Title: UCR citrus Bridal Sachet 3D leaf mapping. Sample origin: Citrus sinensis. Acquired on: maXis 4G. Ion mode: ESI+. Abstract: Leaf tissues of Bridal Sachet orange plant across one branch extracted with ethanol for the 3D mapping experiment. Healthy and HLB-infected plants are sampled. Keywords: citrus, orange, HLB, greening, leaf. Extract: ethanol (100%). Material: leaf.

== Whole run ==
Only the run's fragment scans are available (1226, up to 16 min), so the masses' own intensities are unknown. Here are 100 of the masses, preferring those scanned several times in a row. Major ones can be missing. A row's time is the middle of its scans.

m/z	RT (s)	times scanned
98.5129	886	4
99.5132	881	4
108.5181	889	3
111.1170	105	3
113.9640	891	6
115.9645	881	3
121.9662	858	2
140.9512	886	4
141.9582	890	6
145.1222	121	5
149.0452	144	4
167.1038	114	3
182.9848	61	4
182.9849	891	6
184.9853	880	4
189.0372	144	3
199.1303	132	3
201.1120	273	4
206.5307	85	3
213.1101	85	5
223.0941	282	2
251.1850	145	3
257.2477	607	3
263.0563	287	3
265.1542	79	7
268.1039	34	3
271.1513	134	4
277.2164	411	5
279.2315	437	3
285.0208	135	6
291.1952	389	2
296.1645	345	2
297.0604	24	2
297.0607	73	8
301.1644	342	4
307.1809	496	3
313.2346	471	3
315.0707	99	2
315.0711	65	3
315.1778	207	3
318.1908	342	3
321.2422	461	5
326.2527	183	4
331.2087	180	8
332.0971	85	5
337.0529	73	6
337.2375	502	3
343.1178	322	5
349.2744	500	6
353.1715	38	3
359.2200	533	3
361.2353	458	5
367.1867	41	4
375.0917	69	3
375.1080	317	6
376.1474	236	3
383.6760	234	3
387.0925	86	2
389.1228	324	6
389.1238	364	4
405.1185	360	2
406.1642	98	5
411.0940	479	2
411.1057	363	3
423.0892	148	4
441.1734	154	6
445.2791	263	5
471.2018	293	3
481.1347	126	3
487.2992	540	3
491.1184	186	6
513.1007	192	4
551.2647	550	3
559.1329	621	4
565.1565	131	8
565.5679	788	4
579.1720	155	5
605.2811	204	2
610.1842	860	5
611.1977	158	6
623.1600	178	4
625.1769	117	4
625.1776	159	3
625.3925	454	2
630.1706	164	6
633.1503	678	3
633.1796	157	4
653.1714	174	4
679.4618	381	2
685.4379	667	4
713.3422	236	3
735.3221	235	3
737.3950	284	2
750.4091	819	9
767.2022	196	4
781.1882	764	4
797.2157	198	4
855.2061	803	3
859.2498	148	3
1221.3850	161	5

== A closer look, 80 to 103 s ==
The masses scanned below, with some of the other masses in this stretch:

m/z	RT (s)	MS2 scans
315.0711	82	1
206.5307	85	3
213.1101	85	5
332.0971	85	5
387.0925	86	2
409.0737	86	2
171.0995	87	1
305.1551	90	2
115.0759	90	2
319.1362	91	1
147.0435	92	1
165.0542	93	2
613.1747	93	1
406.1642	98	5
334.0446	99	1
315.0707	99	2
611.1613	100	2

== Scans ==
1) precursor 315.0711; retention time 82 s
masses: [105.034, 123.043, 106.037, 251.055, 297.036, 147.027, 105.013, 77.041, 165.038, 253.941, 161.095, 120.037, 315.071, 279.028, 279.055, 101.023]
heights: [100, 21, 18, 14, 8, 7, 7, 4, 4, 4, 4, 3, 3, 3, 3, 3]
Tentatively 2-benzoyloxy-3,4,5-trihydroxyhexanedioic acid, O=C(OC(C(=O)O)C(O)C(O)C(O)C(=O)O)c1ccccc1 (C13H14O9, [M+H]+). Confidence 0.62.
Ranked candidates for C13H14O9 [M+H]+: 62% 2-benzoyloxy-3,4,5-trihydroxyhexanedioic acid, O=C(OC(C(=O)O)C(O)C(O)C(O)C(=O)O)c1ccccc1 | 38% not listed
Assigned peaks: 105.034 C7H5O+ | 123.043 C7H7O2+ | 165.038 C5H9O6+ | 251.055 C12H11O6+ | 315.071 C13H15O9+ precursor

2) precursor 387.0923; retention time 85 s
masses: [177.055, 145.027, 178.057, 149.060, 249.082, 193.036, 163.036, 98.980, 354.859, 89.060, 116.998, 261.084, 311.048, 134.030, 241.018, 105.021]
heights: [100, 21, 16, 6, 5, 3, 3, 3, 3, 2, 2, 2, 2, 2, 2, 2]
Ion C16H19O11+, likely [M+H]+ of C16H18O11; structure open. A better scan would help confirm this. Confidence 0.92.
Ranked candidates for C16H18O11 [M+H]+: 26% O-Feruloylgalactaric acid, COc1cc(C=CC(=O)OC(C(=O)O)C(O)C(O)C(O)C(=O)O)ccc1O | 74% not listed
Assigned peaks: 145.027 C9H5O2+ | 149.060 C9H9O2+ | 177.055 C10H9O3+

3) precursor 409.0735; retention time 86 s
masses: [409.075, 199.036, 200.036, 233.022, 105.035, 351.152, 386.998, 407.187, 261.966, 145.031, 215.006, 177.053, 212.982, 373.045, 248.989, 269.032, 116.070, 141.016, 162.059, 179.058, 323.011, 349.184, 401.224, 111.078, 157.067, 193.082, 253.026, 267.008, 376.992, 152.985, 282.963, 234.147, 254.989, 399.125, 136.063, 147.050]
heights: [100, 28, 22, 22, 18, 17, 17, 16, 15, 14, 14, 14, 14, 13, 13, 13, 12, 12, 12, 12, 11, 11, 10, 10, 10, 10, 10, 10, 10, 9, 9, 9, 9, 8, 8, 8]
Comes out with scan 2, and together they fit one molecule, C16H18O11, as [M+H]+ there and [M+Na]+ here. The ion is then C16H18NaO11+.

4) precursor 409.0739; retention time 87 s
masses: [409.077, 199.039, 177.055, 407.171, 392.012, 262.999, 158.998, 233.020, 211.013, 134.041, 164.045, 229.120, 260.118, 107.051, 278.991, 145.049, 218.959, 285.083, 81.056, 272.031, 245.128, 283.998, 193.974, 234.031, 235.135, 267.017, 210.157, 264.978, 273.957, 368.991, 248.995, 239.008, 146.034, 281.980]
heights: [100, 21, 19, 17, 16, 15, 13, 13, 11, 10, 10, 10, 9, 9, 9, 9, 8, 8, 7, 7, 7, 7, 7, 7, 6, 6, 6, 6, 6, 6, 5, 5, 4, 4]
Comes out with scan 2, and the two masses fit one molecule, C16H18O11, as [M+H]+ there and [M+Na]+ here. The ion is then C16H18NaO11+.

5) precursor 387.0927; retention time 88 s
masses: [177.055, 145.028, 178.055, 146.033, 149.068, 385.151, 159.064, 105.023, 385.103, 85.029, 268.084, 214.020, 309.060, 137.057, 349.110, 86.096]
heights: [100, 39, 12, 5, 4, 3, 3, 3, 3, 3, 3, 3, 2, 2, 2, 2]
Ion C16H19O11+, likely [M+H]+ of C16H18O11; structure open. Confidence 0.95.
Assigned peaks: 145.028 C9H5O2+ | 177.055 C10H9O3+

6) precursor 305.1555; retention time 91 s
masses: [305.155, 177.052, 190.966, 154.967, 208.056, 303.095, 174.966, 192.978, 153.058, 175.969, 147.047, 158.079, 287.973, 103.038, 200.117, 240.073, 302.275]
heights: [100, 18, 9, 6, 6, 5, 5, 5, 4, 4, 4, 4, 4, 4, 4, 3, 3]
Composition C12H26NaO7+; not identified further. Another ion of the same compound would help confirm this.

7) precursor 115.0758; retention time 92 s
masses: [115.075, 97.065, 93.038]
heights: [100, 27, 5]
Ion C6H11O2+, likely [M+H]+ of C6H10O2; structure open. Confidence 0.90.
Assigned peaks: 97.065 C6H9O+ | 115.075 C6H11O2+ precursor

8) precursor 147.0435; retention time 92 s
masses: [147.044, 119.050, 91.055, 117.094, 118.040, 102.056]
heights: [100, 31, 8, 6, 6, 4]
Composition C9H7O2+; not identified further. Confidence 1.00.
Assigned peaks: 91.055 C7H7+ | 119.050 C8H7O+ | 147.044 C9H7O2+ precursor

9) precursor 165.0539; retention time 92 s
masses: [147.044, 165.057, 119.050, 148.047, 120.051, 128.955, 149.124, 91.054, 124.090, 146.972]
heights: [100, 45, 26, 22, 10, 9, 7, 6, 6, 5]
Composition C9H9O3+; not identified further. Confidence 1.00. Class: Cinnamic acids and derivatives.
Assigned peaks: 91.054 C7H7+ | 119.050 C8H7O+ | 147.044 C9H7O2+

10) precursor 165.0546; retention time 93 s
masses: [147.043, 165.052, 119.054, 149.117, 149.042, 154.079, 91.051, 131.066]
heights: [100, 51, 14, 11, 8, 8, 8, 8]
Composition C9H9O3+; not identified further. Confidence 1.00.
Assigned peaks: 147.043 C9H7O2+ | 165.052 C9H9O3+ precursor

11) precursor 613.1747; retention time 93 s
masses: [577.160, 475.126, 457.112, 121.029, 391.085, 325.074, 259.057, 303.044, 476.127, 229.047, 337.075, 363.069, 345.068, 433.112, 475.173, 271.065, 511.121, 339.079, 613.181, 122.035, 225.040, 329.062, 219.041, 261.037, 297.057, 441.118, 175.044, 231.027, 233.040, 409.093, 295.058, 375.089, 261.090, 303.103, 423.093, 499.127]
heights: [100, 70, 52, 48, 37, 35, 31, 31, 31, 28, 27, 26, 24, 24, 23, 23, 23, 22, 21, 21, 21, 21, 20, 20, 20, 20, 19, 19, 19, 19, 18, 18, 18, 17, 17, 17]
Tentative composition C27H33O16+. Confidence 0.80.
Ranked candidates for C27H32O16 [M+H]+: 15% O=C(CC(=O)c1c(O)c(C2OC(CO)C(O)C(O)C2O)c(O)c(C2OC(CO)C(O)C(O)C2O)c1O)c1ccc(O)cc1 | 85% not listed
Assigned peaks: 121.029 C7H5O2+ | 225.040 C10H9O6+ | 229.047 C13H9O4+ | 231.027 C12H7O5+ | 259.057 C14H11O5+ | 261.037 C13H9O6+ | 261.090 C18H13O2+ | 271.065 C8H15O10+ | 295.058 C17H11O5+ | 297.057 C13H13O8+ | 303.103 C20H15O3+ | 325.074 C11H17O11+ | 329.062 C17H13O7+ | 337.075 C12H17O11+ | 345.068 C10H17O13+ | 363.069 C17H15O9+ | 375.089 C15H19O11+ | 391.085 C15H19O12+ | 409.093 C15H21O13+ | 433.112 C21H21O10+ | 499.127 C18H27O16+ | 511.121 C26H23O11+

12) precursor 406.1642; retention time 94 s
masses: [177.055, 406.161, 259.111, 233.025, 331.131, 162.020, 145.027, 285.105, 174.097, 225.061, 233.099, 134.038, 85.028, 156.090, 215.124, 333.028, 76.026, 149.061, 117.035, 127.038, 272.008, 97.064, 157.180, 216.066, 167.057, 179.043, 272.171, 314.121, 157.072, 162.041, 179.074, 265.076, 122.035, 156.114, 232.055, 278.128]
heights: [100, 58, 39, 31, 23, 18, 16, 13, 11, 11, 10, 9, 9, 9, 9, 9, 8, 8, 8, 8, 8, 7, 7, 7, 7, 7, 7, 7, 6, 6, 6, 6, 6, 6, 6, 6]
Tentative composition C24H24NO5+. Confidence 0.53.
Ranked candidates for C24H23NO5 [M+H]+: 4% COc1cccc(OCc2ccccc2NC(=O)C=Cc2ccc(OC)c(O)c2)c1 | 4% CCN(C(=O)COC(=O)C=Cc1ccc(O)c(OC)c1)c1cccc2ccccc12 | 3% COc1ccc(OCc2ccccc2NC(=O)C=Cc2ccc(OC)c(O)c2)cc1 | 89% not listed
Assigned peaks: 85.028 C4H5O2+ | 97.064 C6H9O+ | 127.038 C6H7O3+ | 145.027 C9H5O2+ | 177.055 C10H9O3+ | 216.066 C12H10NO3+ | 259.111 C19H15O+ | 331.131 C22H19O3+ | 406.161 C24H24NO5+ precursor

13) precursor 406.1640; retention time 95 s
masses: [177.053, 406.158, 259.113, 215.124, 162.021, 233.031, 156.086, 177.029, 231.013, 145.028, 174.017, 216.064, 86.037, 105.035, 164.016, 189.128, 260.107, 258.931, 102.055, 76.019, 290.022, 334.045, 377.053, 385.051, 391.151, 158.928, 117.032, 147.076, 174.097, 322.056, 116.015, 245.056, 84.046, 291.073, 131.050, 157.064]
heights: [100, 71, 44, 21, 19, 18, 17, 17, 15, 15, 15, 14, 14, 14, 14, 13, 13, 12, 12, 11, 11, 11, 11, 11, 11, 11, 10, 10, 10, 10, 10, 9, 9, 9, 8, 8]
Neutral losses: C6H10O4 to 260.107.

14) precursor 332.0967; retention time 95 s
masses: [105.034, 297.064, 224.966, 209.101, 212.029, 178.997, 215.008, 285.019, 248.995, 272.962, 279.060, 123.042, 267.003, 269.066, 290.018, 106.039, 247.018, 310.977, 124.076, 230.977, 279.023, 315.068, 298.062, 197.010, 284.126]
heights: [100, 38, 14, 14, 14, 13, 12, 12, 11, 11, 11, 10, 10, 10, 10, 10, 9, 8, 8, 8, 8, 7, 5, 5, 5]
This mass peaks at the same time as that of scan 1, and the two masses fit one molecule, C13H14O9, as [M+H]+ there and [M+NH4]+ here. So this ion is probably C13H18NO9+.
Ranked candidates for C13H14O9 [M+NH4]+: 45% 2-benzoyloxy-3,4,5-trihydroxyhexanedioic acid, O=C(OC(C(=O)O)C(O)C(O)C(O)C(=O)O)c1ccccc1 | 4% O=C(OC(C(O)C(=O)O)C(O)C(O)C(=O)O)c1ccccc1 (in silico) | 51% not listed
Assigned peaks: 105.034 C7H5O+ | 123.042 C7H7O2+ | 269.066 C12H13O7+ | 315.068 C13H15O9+

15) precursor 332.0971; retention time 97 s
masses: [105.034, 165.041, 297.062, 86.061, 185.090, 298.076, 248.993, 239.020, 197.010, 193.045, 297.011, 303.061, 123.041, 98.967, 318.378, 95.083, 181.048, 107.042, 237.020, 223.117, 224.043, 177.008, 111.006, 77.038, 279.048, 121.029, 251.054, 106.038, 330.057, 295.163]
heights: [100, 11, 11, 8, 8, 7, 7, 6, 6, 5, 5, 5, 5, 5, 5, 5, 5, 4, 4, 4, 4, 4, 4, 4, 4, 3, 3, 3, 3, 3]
This mass peaks at the same time as that of scan 1, and the two masses fit one molecule, C13H14O9, as [M+H]+ there and [M+NH4]+ here. That would make the ion C13H18NO9+.
Ranked candidates for C13H14O9 [M+NH4]+: 45% 2-benzoyloxy-3,4,5-trihydroxyhexanedioic acid, O=C(OC(C(=O)O)C(O)C(O)C(O)C(=O)O)c1ccccc1 | 4% O=C(OC(C(O)C(=O)O)C(O)C(O)C(=O)O)c1ccccc1 (in silico) | 51% not listed
Assigned peaks: 105.034 C7H5O+ | 181.048 C9H9O4+ | 297.062 C13H13O8+

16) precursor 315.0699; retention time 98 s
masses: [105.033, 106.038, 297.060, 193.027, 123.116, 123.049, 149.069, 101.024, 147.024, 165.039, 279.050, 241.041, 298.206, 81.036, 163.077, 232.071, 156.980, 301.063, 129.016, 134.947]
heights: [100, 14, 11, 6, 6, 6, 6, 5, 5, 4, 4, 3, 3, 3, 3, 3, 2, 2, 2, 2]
Tentative composition C13H15O9+. Confidence 0.50.
Ranked candidates for C13H14O9 [M+H]+: 48% 2-benzoyloxy-3,4,5-trihydroxyhexanedioic acid, O=C(OC(C(=O)O)C(O)C(O)C(O)C(=O)O)c1ccccc1 | 52% not listed
Assigned peaks: 101.024 C4H5O3+ | 105.033 C7H5O+ | 165.039 C5H9O6+ | 297.060 C13H13O8+

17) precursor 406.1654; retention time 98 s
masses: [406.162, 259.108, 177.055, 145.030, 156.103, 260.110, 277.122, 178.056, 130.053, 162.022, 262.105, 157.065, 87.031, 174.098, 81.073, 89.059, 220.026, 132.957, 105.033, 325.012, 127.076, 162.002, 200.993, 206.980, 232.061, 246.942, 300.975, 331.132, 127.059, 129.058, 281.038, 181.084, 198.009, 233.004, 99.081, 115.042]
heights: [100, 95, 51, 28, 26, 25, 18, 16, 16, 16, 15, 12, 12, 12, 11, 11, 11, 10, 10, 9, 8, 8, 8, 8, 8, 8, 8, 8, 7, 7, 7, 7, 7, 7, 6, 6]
Tentative composition C24H24NO5+. A better scan would help confirm this. Confidence 0.82.
Assigned peaks: 99.081 C6H11O+ | 105.033 C7H5O+ | 127.076 C7H11O2+ | 156.103 C8H14NO2+ | 157.065 C11H9O+ | 177.055 C10H9O3+ | 181.084 C10H13O3+ | 232.061 C12H10NO4+ | 259.108 C19H15O+ | 262.105 C14H16NO4+ | 277.122 C19H17O2+ | 331.132 C22H19O3+ | 406.162 C24H24NO5+ precursor

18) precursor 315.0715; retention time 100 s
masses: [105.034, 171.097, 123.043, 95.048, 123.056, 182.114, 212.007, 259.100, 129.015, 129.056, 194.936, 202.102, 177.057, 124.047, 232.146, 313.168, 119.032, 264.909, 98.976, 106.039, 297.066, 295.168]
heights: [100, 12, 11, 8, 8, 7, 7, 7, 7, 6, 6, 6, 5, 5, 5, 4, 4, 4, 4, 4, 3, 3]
Tentatively 2-benzoyloxy-3,4,5-trihydroxyhexanedioic acid, O=C(OC(C(=O)O)C(O)C(O)C(O)C(=O)O)c1ccccc1 (C13H14O9, [M+H]+). A better scan would help confirm this. Confidence 0.59.
Ranked candidates for C13H14O9 [M+H]+: 59% 2-benzoyloxy-3,4,5-trihydroxyhexanedioic acid, O=C(OC(C(=O)O)C(O)C(O)C(O)C(=O)O)c1ccccc1 | 41% not listed
Assigned peaks: 95.048 C6H7O+ | 105.034 C7H5O+ | 123.043 C7H7O2+

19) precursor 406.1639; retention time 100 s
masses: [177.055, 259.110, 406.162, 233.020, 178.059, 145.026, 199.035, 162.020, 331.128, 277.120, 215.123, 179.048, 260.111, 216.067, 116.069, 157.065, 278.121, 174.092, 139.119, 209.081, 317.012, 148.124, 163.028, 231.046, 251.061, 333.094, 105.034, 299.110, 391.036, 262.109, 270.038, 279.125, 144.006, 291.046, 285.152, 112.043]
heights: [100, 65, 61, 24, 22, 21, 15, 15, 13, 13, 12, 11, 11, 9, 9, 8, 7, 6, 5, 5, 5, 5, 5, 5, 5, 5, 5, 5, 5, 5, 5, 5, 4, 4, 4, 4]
Tentative composition C24H24NO5+. A better scan would help confirm this. Confidence 0.82.
Assigned peaks: 105.034 C7H5O+ | 116.069 C5H10NO2+ | 157.065 C11H9O+ | 174.092 C11H12NO+ | 177.055 C10H9O3+ | 179.048 C13H7O+ | 209.081 C11H13O4+ | 259.110 C19H15O+ | 270.038 C14H8NO5+ | 277.120 C19H17O2+ | 406.162 C24H24NO5+ precursor

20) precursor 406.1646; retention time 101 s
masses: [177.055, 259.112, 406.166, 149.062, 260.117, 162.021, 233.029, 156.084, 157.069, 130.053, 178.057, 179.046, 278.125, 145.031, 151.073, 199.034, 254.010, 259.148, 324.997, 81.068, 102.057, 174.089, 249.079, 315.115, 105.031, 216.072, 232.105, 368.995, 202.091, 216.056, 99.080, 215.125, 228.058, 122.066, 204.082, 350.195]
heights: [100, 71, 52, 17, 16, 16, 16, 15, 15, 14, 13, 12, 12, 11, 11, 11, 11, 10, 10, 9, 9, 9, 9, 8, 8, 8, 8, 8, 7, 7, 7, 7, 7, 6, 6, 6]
Tentative composition C24H24NO5+. A better scan would help confirm this. Confidence 0.80.
Assigned peaks: 81.068 C6H9+ | 99.080 C6H11O+ | 177.055 C10H9O3+ | 204.082 C15H10N+ | 259.112 C19H15O+ | 259.148 C20H19+ | 406.166 C24H24NO5+ precursor

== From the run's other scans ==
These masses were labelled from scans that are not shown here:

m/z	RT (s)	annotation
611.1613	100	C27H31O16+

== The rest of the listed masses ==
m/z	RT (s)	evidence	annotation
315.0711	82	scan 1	tentatively 2-benzoyloxy-3,4,5-trihydroxyhexanedioic acid, C13H14O9 [M+H]+
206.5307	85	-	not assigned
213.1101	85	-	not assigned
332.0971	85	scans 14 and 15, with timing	probably [M+NH4]+ of the molecule that gives 315.0711 (C13H14O9)
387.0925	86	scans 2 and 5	probably C16H18O11 [M+H]+
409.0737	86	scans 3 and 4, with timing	probably [M+Na]+ of the molecule that gives 387.0925 (C16H18O11)
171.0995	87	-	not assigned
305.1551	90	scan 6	probably C12H26NaO7+
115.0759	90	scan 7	probably C6H10O2 [M+H]+
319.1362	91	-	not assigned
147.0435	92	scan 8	C9H7O2+
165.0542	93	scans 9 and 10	C9H9O3+
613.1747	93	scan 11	tentatively C27H33O16+
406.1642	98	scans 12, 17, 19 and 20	tentatively C24H24NO5+
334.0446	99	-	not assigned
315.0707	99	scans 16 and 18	tentatively 2-benzoyloxy-3,4,5-trihydroxyhexanedioic acid, C13H14O9 [M+H]+

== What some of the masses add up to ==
- At 82 s, 2 masses probably come from one molecule, tentatively 2-benzoyloxy-3,4,5-trihydroxyhexanedioic acid (C13H14O9): 315.0711 [M+H]+ and 332.0971 [M+NH4]+.
- At 86 s, 2 masses probably come from one molecule, C16H18O11: 387.0925 [M+H]+ and 409.0737 [M+Na]+.